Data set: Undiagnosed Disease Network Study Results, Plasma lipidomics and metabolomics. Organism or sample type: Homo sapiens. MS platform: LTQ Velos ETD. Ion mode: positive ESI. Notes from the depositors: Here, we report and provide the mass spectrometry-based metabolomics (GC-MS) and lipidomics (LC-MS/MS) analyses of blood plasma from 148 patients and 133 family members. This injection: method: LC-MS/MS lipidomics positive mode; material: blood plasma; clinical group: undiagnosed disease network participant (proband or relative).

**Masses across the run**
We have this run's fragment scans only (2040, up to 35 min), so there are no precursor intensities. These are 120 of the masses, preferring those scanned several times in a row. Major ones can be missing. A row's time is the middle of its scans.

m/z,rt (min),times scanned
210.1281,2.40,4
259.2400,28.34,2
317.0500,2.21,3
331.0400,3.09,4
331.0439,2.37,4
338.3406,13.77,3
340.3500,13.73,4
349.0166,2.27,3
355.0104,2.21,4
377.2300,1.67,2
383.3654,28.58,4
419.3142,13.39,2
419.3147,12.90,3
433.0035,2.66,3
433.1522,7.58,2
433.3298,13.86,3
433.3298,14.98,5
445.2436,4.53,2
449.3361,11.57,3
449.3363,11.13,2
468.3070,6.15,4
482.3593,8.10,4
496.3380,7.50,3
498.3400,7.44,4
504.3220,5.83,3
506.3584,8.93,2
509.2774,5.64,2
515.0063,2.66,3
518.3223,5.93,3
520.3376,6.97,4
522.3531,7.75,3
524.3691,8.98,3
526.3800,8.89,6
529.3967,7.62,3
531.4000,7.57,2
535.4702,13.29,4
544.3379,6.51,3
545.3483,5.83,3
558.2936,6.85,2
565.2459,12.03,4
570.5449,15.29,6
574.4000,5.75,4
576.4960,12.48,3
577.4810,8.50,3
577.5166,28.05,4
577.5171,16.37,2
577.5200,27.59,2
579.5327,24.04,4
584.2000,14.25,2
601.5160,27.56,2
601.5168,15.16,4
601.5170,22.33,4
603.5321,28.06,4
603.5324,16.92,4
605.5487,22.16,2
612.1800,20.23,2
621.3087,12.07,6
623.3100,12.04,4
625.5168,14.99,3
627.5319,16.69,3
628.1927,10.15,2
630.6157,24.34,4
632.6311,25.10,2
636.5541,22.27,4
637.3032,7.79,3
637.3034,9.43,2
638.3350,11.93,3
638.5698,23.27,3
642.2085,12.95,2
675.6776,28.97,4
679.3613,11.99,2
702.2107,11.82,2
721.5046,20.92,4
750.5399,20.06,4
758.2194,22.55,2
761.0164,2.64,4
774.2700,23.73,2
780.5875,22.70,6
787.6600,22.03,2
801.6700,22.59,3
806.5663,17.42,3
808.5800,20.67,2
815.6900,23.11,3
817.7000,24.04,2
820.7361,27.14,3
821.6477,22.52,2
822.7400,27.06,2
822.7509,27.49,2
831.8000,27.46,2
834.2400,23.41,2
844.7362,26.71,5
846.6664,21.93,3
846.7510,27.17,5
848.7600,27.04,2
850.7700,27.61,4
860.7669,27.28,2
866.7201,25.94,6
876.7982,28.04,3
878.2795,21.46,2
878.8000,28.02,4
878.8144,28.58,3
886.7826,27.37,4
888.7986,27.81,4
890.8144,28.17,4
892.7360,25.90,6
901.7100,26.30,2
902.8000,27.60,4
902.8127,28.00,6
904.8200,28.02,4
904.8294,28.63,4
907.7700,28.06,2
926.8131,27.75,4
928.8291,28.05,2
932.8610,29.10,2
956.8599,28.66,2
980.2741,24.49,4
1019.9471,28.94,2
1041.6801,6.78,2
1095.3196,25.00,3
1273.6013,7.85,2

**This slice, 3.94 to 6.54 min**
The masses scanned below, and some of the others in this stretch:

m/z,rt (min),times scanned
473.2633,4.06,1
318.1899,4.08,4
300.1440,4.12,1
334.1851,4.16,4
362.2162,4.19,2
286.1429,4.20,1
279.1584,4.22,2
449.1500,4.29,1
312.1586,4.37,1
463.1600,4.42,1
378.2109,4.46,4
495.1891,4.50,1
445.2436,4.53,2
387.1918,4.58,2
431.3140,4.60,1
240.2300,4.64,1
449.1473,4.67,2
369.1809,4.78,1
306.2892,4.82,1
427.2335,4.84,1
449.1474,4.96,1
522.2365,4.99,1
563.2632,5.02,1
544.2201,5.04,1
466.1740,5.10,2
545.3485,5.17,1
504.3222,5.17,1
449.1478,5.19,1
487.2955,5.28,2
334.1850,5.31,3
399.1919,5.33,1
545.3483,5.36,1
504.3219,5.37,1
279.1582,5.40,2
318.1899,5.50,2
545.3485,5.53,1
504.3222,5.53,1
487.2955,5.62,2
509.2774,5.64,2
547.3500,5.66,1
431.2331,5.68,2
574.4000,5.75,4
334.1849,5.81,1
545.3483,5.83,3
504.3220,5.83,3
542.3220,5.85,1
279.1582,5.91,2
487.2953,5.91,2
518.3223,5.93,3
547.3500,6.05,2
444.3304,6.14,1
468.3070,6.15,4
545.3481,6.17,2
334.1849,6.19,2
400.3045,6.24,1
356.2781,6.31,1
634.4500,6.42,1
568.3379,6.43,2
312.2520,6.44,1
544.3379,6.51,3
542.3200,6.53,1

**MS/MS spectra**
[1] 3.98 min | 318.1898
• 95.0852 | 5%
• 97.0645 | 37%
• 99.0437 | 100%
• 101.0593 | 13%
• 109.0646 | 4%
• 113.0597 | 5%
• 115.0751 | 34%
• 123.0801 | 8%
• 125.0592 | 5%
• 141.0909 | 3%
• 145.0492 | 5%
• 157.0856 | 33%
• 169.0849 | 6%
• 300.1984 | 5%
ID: Ion C15H28NO6+, likely [M+NH4]+ of C15H24O6; structure open.
Candidates for C15H24O6 [M+NH4]+, with the chance of each:
- CC=COC1C(C2COC(C)(C)O2)OC2OC(C)(C)OC21, p=0.11
- not listed, p=0.89
Annotated peaks:
- 95.0852 = C7H11+
- 97.0645 = C6H9O+
- 99.0437 = C5H7O2+
- 101.0593 = C5H9O2+
- 113.0597 = C6H9O2+
- 115.0751 = C6H11O2+
- 123.0801 = C8H11O+
- 125.0592 = C7H9O2+
- 145.0492 = C6H9O4+
- 157.0856 = C8H13O3+
- 169.0849 = C9H13O3+

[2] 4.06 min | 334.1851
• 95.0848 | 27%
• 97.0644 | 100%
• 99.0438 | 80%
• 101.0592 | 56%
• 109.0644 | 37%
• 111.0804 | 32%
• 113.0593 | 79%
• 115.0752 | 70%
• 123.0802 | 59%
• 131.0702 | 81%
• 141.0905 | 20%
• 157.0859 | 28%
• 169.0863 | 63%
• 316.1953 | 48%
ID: Ion C15H28NO7+, likely [M+NH4]+ of C15H24O7; structure open. A better scan would help confirm this.
Annotated peaks:
- 95.0848 = C7H11+
- 97.0644 = C6H9O+
- 99.0438 = C5H7O2+
- 101.0592 = C5H9O2+
- 109.0644 = C7H9O+
- 111.0804 = C7H11O+
- 113.0593 = C6H9O2+
- 115.0752 = C6H11O2+
- 123.0802 = C8H11O+
- 131.0702 = C6H11O3+
- 141.0905 = C8H13O2+
- 157.0859 = C8H13O3+
- 169.0863 = C9H13O3+

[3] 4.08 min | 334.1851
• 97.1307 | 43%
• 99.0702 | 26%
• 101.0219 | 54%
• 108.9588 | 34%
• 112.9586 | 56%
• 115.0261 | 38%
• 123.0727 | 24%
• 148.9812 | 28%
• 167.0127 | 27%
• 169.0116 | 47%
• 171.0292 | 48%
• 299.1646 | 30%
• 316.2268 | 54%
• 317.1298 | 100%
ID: The ion is C15H28NO7+. A better scan would help confirm this. Some main peaks are unassigned, so the spectrum may be mixed.

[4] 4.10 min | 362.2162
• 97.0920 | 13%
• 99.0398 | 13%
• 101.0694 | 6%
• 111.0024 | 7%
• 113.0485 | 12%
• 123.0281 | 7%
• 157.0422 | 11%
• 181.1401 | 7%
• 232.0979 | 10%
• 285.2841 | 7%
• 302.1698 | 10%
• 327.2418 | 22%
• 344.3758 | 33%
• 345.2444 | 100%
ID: The ion is C17H32NO7+. A better scan would help confirm this. Some main peaks are unassigned, so the spectrum may be mixed.

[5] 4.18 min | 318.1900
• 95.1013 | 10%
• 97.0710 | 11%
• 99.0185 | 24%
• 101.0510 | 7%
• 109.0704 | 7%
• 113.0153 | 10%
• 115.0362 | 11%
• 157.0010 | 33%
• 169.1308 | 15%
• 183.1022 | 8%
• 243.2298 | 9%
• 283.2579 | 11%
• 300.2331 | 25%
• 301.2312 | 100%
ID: The ion is C15H28NO6+. A better scan would help confirm this. Some main peaks are unassigned, so the spectrum may be mixed.

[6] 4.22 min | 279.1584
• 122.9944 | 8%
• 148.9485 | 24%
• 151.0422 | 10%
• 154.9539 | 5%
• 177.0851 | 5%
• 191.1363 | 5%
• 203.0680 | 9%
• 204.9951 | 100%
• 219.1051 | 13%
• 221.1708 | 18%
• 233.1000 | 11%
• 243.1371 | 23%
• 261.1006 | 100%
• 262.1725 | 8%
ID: The ion is C16H23O4+. A better scan would help confirm this. Some main peaks are unassigned, so the spectrum may be mixed.

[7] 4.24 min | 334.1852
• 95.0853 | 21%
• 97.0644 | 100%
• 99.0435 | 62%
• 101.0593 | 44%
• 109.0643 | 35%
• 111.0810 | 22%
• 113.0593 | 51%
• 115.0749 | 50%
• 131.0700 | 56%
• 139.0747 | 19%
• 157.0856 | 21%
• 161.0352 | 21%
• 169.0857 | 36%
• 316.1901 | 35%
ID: Ion C15H28NO7+, likely [M+NH4]+ of C15H24O7; structure open. A better scan would help confirm this.
Annotated peaks:
- 95.0853 = C7H11+
- 97.0644 = C6H9O+
- 99.0435 = C5H7O2+
- 101.0593 = C5H9O2+
- 109.0643 = C7H9O+
- 111.0810 = C7H11O+
- 113.0593 = C6H9O2+
- 115.0749 = C6H11O2+
- 131.0700 = C6H11O3+
- 139.0747 = C8H11O2+
- 157.0856 = C8H13O3+
- 169.0857 = C9H13O3+

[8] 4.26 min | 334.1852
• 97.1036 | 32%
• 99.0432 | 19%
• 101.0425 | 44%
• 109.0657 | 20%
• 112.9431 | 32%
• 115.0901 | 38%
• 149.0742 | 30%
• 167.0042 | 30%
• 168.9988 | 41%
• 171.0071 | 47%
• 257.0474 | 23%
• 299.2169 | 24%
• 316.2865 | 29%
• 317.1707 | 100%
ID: The ion is C15H28NO7+. A better scan would help confirm this. Some main peaks are unassigned, so the spectrum may be mixed.

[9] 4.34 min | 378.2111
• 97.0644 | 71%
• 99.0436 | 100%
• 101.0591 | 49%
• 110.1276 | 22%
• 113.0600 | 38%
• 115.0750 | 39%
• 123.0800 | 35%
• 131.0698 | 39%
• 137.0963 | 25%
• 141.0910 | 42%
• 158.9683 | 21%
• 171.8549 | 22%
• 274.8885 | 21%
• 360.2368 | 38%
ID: Ion formula probably C17H32NO8+. A better scan would help confirm this.
Annotated peaks:
- 97.0644 = C6H9O+
- 99.0436 = C5H7O2+
- 101.0591 = C5H9O2+
- 113.0600 = C6H9O2+
- 115.0750 = C6H11O2+
- 123.0800 = C8H11O+
- 131.0698 = C6H11O3+
- 137.0963 = C9H13O+
- 141.0910 = C8H13O2+

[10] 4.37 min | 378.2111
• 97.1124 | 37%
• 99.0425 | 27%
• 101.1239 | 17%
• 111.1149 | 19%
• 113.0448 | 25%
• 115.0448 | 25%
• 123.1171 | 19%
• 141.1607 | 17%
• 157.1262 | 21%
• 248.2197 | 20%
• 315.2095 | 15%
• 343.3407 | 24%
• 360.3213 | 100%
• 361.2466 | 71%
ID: Ion formula probably C17H32NO8+. A better scan would help confirm this. Some main peaks are unassigned, so the spectrum may be mixed.

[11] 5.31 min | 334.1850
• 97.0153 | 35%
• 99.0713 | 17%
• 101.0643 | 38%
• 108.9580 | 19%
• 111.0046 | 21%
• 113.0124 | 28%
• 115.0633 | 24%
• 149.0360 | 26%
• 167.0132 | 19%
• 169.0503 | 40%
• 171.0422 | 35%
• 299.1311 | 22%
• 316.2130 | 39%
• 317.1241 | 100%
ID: The ion is C15H28NO7+. A better scan would help confirm this. Some main peaks are unassigned, so the spectrum may be mixed.

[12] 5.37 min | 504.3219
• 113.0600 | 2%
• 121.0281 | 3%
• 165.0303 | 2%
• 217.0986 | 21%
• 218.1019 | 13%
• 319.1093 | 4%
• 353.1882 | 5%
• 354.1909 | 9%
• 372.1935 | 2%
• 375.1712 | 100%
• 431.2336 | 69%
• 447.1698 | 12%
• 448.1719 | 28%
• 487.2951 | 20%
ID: Ion formula probably C29H47NO4P+.
Candidates for C29H43O4P [M+NH4]+, with the chance of each:
- CC(C)(C)c1cc2c(c(C(C)(C)C)c1)OP(=O)(O)Oc1c(cc(C(C)(C)C)cc1C(C)(C)C)C2, p=0.47
- not listed, p=0.53
Annotated peaks:
- 217.0986 = C10H18O3P+
- 319.1093 = C17H20O4P+
- 353.1882 = C19H30O4P+
- 375.1712 = C21H28O4P+
- 431.2336 = C25H36O4P+
- 487.2951 = C29H44O4P+

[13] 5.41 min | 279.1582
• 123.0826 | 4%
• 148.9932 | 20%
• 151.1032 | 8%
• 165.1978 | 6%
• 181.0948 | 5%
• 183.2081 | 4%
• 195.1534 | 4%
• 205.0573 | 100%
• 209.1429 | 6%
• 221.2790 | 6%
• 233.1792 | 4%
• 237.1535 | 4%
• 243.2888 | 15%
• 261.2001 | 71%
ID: The ion is C16H23O4+. A better scan would help confirm this. Some main peaks are unassigned, so the spectrum may be mixed.

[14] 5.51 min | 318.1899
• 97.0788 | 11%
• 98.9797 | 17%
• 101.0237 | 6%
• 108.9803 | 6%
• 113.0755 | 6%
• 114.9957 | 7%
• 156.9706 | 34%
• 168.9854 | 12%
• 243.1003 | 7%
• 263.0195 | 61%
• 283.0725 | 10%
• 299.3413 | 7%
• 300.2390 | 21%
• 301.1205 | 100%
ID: The ion is C15H28NO6+. A better scan would help confirm this. Some main peaks are unassigned, so the spectrum may be mixed.

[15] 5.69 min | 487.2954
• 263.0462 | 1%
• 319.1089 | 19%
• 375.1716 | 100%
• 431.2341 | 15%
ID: Tentatively CC(C)(C)c1cc2c(c(C(C)(C)C)c1)OP(=O)(O)Oc1c(cc(C(C)(C)C)cc1C(C)(C)C)C2 (C29H43O4P, [M+H]+). Likely class: Organic phosphoric acids and derivatives.
Candidates for C29H43O4P [M+H]+, with the chance of each:
- CC(C)(C)c1cc2c(c(C(C)(C)C)c1)OP(=O)(O)Oc1c(cc(C(C)(C)C)cc1C(C)(C)C)C2, p=0.54
- CC(C)(C)c1ccc2c(C(C)(C)C)c1Cc1c(C(C)(C)C)ccc(c1C(C)(C)C)OP(=O)(O)O2, p=0.04
- COP1(=O)Oc2c(cc(C(C)(C)C)cc2C(C)(C)C)-c2cc(C(C)(C)C)cc(C(C)(C)C)c2O1, p=0.04
- CC(C)(C)c1cc2c(c(C(C)(C)C)c1)Cc1c(cc(C(C)(C)C)cc1C(C)(C)C)OP(=O)(O)O2, p=0.04
- not listed, p=0.34
Annotated peaks:
- 319.1089 = C17H20O4P+
- 375.1716 = C21H28O4P+
- 431.2341 = C25H36O4P+

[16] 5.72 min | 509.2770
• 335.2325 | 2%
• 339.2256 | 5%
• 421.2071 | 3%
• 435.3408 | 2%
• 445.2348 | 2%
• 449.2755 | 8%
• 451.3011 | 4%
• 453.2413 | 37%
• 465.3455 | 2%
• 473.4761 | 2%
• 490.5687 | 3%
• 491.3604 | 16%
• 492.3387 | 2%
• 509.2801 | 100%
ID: Comes out with scan 15, and together they fit one molecule, C29H43O4P, as [M+H]+ there and [M+Na]+ here. So this ion is probably C29H43NaO4P+.

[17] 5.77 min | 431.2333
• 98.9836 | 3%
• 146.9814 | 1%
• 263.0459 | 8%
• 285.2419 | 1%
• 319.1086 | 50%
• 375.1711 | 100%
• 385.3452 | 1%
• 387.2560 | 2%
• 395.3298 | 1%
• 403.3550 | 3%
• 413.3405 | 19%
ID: Tentative formulas, best first: C25H36O4P+ 0.76. If right, neutral C25H35O4P, [M+H]+. If C25H36O4P+: peaks explained: 375.1711 C21H28O4P+, 319.1086 C17H20O4P+, 263.0459 C13H12O4P+. Mass differences fit C4H8 to 375.1711.

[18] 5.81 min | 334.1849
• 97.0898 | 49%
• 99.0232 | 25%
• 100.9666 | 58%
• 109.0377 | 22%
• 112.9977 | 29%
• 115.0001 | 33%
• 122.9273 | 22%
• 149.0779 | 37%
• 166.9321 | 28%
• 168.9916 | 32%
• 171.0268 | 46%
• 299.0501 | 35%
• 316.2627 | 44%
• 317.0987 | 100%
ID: The ion is C15H28NO7+. A better scan would help confirm this. Some main peaks are unassigned, so the spectrum may be mixed.

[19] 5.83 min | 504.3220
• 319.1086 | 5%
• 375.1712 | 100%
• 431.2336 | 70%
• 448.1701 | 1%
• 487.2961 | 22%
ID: Ion formula probably C29H47NO4P+.
Candidates for C29H43O4P [M+NH4]+, with the chance of each:
- CC(C)(C)c1cc2c(c(C(C)(C)C)c1)OP(=O)(O)Oc1c(cc(C(C)(C)C)cc1C(C)(C)C)C2, p=0.47
- not listed, p=0.53
Annotated peaks:
- 319.1086 = C17H20O4P+
- 375.1712 = C21H28O4P+
- 431.2336 = C25H36O4P+
- 487.2961 = C29H44O4P+

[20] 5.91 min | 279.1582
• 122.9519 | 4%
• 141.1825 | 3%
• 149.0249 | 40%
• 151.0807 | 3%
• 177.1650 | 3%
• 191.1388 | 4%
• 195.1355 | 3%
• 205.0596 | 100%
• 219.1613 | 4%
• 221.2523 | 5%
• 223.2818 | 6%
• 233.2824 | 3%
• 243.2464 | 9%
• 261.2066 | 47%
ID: The ion is C16H23O4+. A better scan would help confirm this. Some main peaks are unassigned, so the spectrum may be mixed.

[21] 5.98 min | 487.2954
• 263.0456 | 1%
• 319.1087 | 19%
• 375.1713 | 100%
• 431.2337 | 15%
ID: Tentatively CC(C)(C)c1cc2c(c(C(C)(C)C)c1)OP(=O)(O)Oc1c(cc(C(C)(C)C)cc1C(C)(C)C)C2 (C29H43O4P, [M+H]+). Likely class: Organic phosphoric acids and derivatives.
Candidates for C29H43O4P [M+H]+, with the chance of each:
- CC(C)(C)c1cc2c(c(C(C)(C)C)c1)OP(=O)(O)Oc1c(cc(C(C)(C)C)cc1C(C)(C)C)C2, p=0.54
- CC(C)(C)c1ccc2c(C(C)(C)C)c1Cc1c(C(C)(C)C)ccc(c1C(C)(C)C)OP(=O)(O)O2, p=0.04
- COP1(=O)Oc2c(cc(C(C)(C)C)cc2C(C)(C)C)-c2cc(C(C)(C)C)cc(C(C)(C)C)c2O1, p=0.04
- CC(C)(C)c1cc2c(c(C(C)(C)C)c1)Cc1c(cc(C(C)(C)C)cc1C(C)(C)C)OP(=O)(O)O2, p=0.04
- not listed, p=0.34
Annotated peaks:
- 319.1087 = C17H20O4P+
- 375.1713 = C21H28O4P+
- 431.2337 = C25H36O4P+

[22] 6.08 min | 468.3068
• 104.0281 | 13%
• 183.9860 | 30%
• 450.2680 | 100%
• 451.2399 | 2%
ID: Ion formula probably C22H47NO7P+. A better scan would help confirm this. Some main peaks are unassigned, so the spectrum may be mixed.

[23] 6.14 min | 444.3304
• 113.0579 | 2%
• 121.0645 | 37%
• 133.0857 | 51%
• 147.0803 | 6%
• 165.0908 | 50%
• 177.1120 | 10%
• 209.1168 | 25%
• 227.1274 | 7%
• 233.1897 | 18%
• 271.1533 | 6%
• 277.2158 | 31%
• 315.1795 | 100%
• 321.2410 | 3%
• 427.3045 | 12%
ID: Likely CC(C)(C)CC(C)(C)c1ccc(OCCOCCOCCOCCOCCO)cc1 (C24H42O6, [M+NH4]+).
Candidates for C24H42O6 [M+NH4]+, with the chance of each:
- CC(C)(C)CC(C)(C)c1ccc(OCCOCCOCCOCCOCCO)cc1, p=0.71
- CCCCCC(C)(C)c1ccc(OCCOCCOCCOCCOCCO)cc1, p=0.04
- not listed, p=0.25
Annotated peaks:
- 121.0645 = C8H9O+
- 147.0803 = C10H11O+
- 165.0908 = C10H13O2+
- 209.1168 = C12H17O3+
- 227.1274 = C12H19O4+
- 233.1897 = C16H25O+ (piece *CCOc1ccc(C(C)(C)CC(C)(C)C)cc1)
- 271.1533 = C14H23O5+
- 315.1795 = C16H27O6+ (piece *c1ccc(OCCOCCOCCOCCOCCO)cc1)
- 427.3045 = C24H43O6+

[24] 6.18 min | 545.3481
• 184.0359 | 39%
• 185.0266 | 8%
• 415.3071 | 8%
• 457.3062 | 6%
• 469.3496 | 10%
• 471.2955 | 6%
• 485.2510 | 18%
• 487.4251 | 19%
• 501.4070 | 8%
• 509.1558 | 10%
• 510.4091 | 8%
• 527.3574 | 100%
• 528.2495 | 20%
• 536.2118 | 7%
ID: Ion formula probably C31H50N2O4P+. Another ion of the same compound would help confirm this. Some main peaks are unassigned, so the spectrum may be mixed.

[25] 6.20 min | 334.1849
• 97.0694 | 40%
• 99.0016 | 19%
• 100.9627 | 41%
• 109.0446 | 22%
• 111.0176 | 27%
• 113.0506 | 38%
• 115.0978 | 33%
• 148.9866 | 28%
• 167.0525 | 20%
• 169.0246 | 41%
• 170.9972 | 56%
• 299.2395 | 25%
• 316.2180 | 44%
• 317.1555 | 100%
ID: The ion is C15H28NO7+. A better scan would help confirm this. Some main peaks are unassigned, so the spectrum may be mixed.

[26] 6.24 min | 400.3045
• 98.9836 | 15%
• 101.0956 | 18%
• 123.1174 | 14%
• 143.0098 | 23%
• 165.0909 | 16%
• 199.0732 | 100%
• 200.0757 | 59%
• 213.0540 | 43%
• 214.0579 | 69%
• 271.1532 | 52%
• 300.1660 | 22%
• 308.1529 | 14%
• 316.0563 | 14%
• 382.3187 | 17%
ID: Ion formula probably C22H42NO5+. A better scan would help confirm this.

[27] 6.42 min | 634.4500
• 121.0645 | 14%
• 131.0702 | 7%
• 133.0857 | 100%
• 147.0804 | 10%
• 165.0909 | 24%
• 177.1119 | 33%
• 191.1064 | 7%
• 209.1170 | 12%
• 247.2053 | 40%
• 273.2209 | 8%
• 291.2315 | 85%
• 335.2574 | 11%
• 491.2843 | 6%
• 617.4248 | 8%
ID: Tentatively Nonoxynol-9, CCCCCCCCCc1ccc(OCCOCCOCCOCCOCCOCCOCCOCCOCCO)cc1 (C33H60O10, [M+NH4]+).
Candidates for C33H60O10 [M+NH4]+, with the chance of each:
- Nonoxynol-9, CCCCCCCCCc1ccc(OCCOCCOCCOCCOCCOCCOCCOCCOCCO)cc1, p=0.52
- CCC(C)CCC(CC)c1ccc(OCCOCCOCCOCCOCCOCCOCCOCCOCCO)cc1, p=0.07
- CCC(C)CC(C)(CC)c1ccc(OCCOCCOCCOCCOCCOCCOCCOCCOCCO)cc1, p=0.06
- CCCCCCC(C)(C)c1ccc(OCCOCCOCCOCCOCCOCCOCCOCCOCCO)cc1, p=0.05
- not listed, p=0.30
Annotated peaks:
- 121.0645 = C8H9O+
- 131.0702 = C6H11O3+
- 133.0857 = C6H13O3+
- 147.0804 = C10H11O+
- 165.0909 = C10H13O2+
- 177.1119 = C8H17O4+
- 191.1064 = C12H15O2+
- 209.1170 = C12H17O3+
- 247.2053 = C17H27O+
- 273.2209 = C19H29O+
- 291.2315 = C19H31O2+
- 335.2574 = C21H35O3+
- 491.2843 = C24H43O10+
- 617.4248 = C33H61O10+

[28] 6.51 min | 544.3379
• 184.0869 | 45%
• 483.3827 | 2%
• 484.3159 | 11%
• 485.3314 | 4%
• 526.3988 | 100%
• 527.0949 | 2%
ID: The ion is C28H51NO7P+. A better scan would help confirm this. Some main peaks are unassigned, so the spectrum may be mixed.

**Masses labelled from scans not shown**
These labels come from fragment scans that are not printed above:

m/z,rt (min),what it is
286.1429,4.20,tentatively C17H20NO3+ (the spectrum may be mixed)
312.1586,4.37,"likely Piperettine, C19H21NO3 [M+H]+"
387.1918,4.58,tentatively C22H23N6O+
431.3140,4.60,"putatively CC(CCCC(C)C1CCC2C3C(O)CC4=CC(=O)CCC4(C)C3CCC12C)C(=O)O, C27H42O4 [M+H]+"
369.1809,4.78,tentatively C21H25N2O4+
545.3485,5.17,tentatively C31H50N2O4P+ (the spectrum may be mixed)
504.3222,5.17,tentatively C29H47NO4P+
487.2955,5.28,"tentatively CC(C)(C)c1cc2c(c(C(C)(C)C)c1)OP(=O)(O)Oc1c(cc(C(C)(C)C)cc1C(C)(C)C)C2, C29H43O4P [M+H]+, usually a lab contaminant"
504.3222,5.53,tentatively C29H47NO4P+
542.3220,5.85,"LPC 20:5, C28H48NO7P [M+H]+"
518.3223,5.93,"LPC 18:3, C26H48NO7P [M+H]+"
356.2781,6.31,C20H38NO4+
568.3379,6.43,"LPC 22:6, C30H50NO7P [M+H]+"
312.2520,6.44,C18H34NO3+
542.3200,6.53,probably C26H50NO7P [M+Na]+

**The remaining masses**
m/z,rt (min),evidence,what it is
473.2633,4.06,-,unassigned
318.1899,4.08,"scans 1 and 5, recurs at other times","probably C15H24O6 [M+NH4]+ (perhaps background, or a peak's tail)"
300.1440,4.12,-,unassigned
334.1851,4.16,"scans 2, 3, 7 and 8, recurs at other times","probably C15H24O7 [M+NH4]+ (perhaps background, or a peak's tail)"
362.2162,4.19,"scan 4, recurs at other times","probably C17H32NO7+ (the spectrum may be mixed) (perhaps background, or a peak's tail)"
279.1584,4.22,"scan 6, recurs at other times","probably C16H23O4+ (the spectrum may be mixed) (perhaps background, or a peak's tail)"
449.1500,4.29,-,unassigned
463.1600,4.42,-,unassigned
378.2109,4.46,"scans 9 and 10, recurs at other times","tentatively C17H32NO8+ (perhaps background, or a peak's tail)"
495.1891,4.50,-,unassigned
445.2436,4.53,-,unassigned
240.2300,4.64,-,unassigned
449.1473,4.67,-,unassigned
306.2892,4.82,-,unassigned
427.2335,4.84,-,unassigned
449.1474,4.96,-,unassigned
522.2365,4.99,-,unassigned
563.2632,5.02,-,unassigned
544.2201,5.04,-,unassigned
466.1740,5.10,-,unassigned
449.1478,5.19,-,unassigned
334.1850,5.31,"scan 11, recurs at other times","probably C15H28NO7+ (the spectrum may be mixed) (perhaps background, or a peak's tail)"
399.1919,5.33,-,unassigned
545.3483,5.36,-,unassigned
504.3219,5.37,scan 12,tentatively C29H47NO4P+
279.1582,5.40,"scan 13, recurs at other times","probably C16H23O4+ (the spectrum may be mixed) (perhaps background, or a peak's tail)"
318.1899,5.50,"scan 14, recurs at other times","probably C15H28NO6+ (the spectrum may be mixed) (perhaps background, or a peak's tail)"
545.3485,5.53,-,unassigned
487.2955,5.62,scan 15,"tentatively CC(C)(C)c1cc2c(c(C(C)(C)C)c1)OP(=O)(O)Oc1c(cc(C(C)(C)C)cc1C(C)(C)C)C2, C29H43O4P [M+H]+, usually a lab contaminant"
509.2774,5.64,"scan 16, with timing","probably [M+Na]+ of the molecule that gives 487.2955 (C29H43O4P), usually a lab contaminant"
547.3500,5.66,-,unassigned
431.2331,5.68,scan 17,unassigned
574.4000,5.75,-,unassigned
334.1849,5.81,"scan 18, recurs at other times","probably C15H28NO7+ (the spectrum may be mixed) (perhaps background, or a peak's tail)"
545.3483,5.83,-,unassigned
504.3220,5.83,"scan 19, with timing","probably [M+NH4]+ of the molecule that gives 487.2953 (C29H43O4P), usually a lab contaminant"
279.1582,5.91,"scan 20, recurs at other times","probably C16H23O4+ (the spectrum may be mixed) (perhaps background, or a peak's tail)"
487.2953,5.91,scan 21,"tentatively CC(C)(C)c1cc2c(c(C(C)(C)C)c1)OP(=O)(O)Oc1c(cc(C(C)(C)C)cc1C(C)(C)C)C2, C29H43O4P [M+H]+, usually a lab contaminant"
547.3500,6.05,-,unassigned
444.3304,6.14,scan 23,"likely CC(C)(C)CC(C)(C)c1ccc(OCCOCCOCCOCCOCCO)cc1, C24H42O6 [M+NH4]+, usually a lab contaminant"
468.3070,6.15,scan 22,tentatively C22H47NO7P+ (the spectrum may be mixed)
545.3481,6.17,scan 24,tentatively C31H50N2O4P+ (the spectrum may be mixed)
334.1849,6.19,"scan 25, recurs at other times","probably C15H28NO7+ (the spectrum may be mixed) (perhaps background, or a peak's tail)"
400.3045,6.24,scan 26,tentatively C22H42NO5+
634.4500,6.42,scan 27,"tentatively Nonoxynol-9, C33H60O10 [M+NH4]+, usually a lab contaminant"
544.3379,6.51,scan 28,probably C28H51NO7P+ (the spectrum may be mixed)

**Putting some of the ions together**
- At 5.62 min, 2 masses probably come from one molecule, tentatively CC(C)(C)c1cc2c(c(C(C)(C)C)c1)OP(=O)(O)Oc1c(cc(C(C)(C)C)cc1C(C)(C)C)C2 (C29H43O4P), usually a lab contaminant: 487.2955 [M+H]+ and 509.2774 [M+Na]+.
- At 5.91 min, 2 masses probably come from one molecule, tentatively CC(C)(C)c1cc2c(c(C(C)(C)C)c1)OP(=O)(O)Oc1c(cc(C(C)(C)C)cc1C(C)(C)C)C2 (C29H43O4P), usually a lab contaminant: 487.2953 [M+H]+ and 504.3220 [M+NH4]+.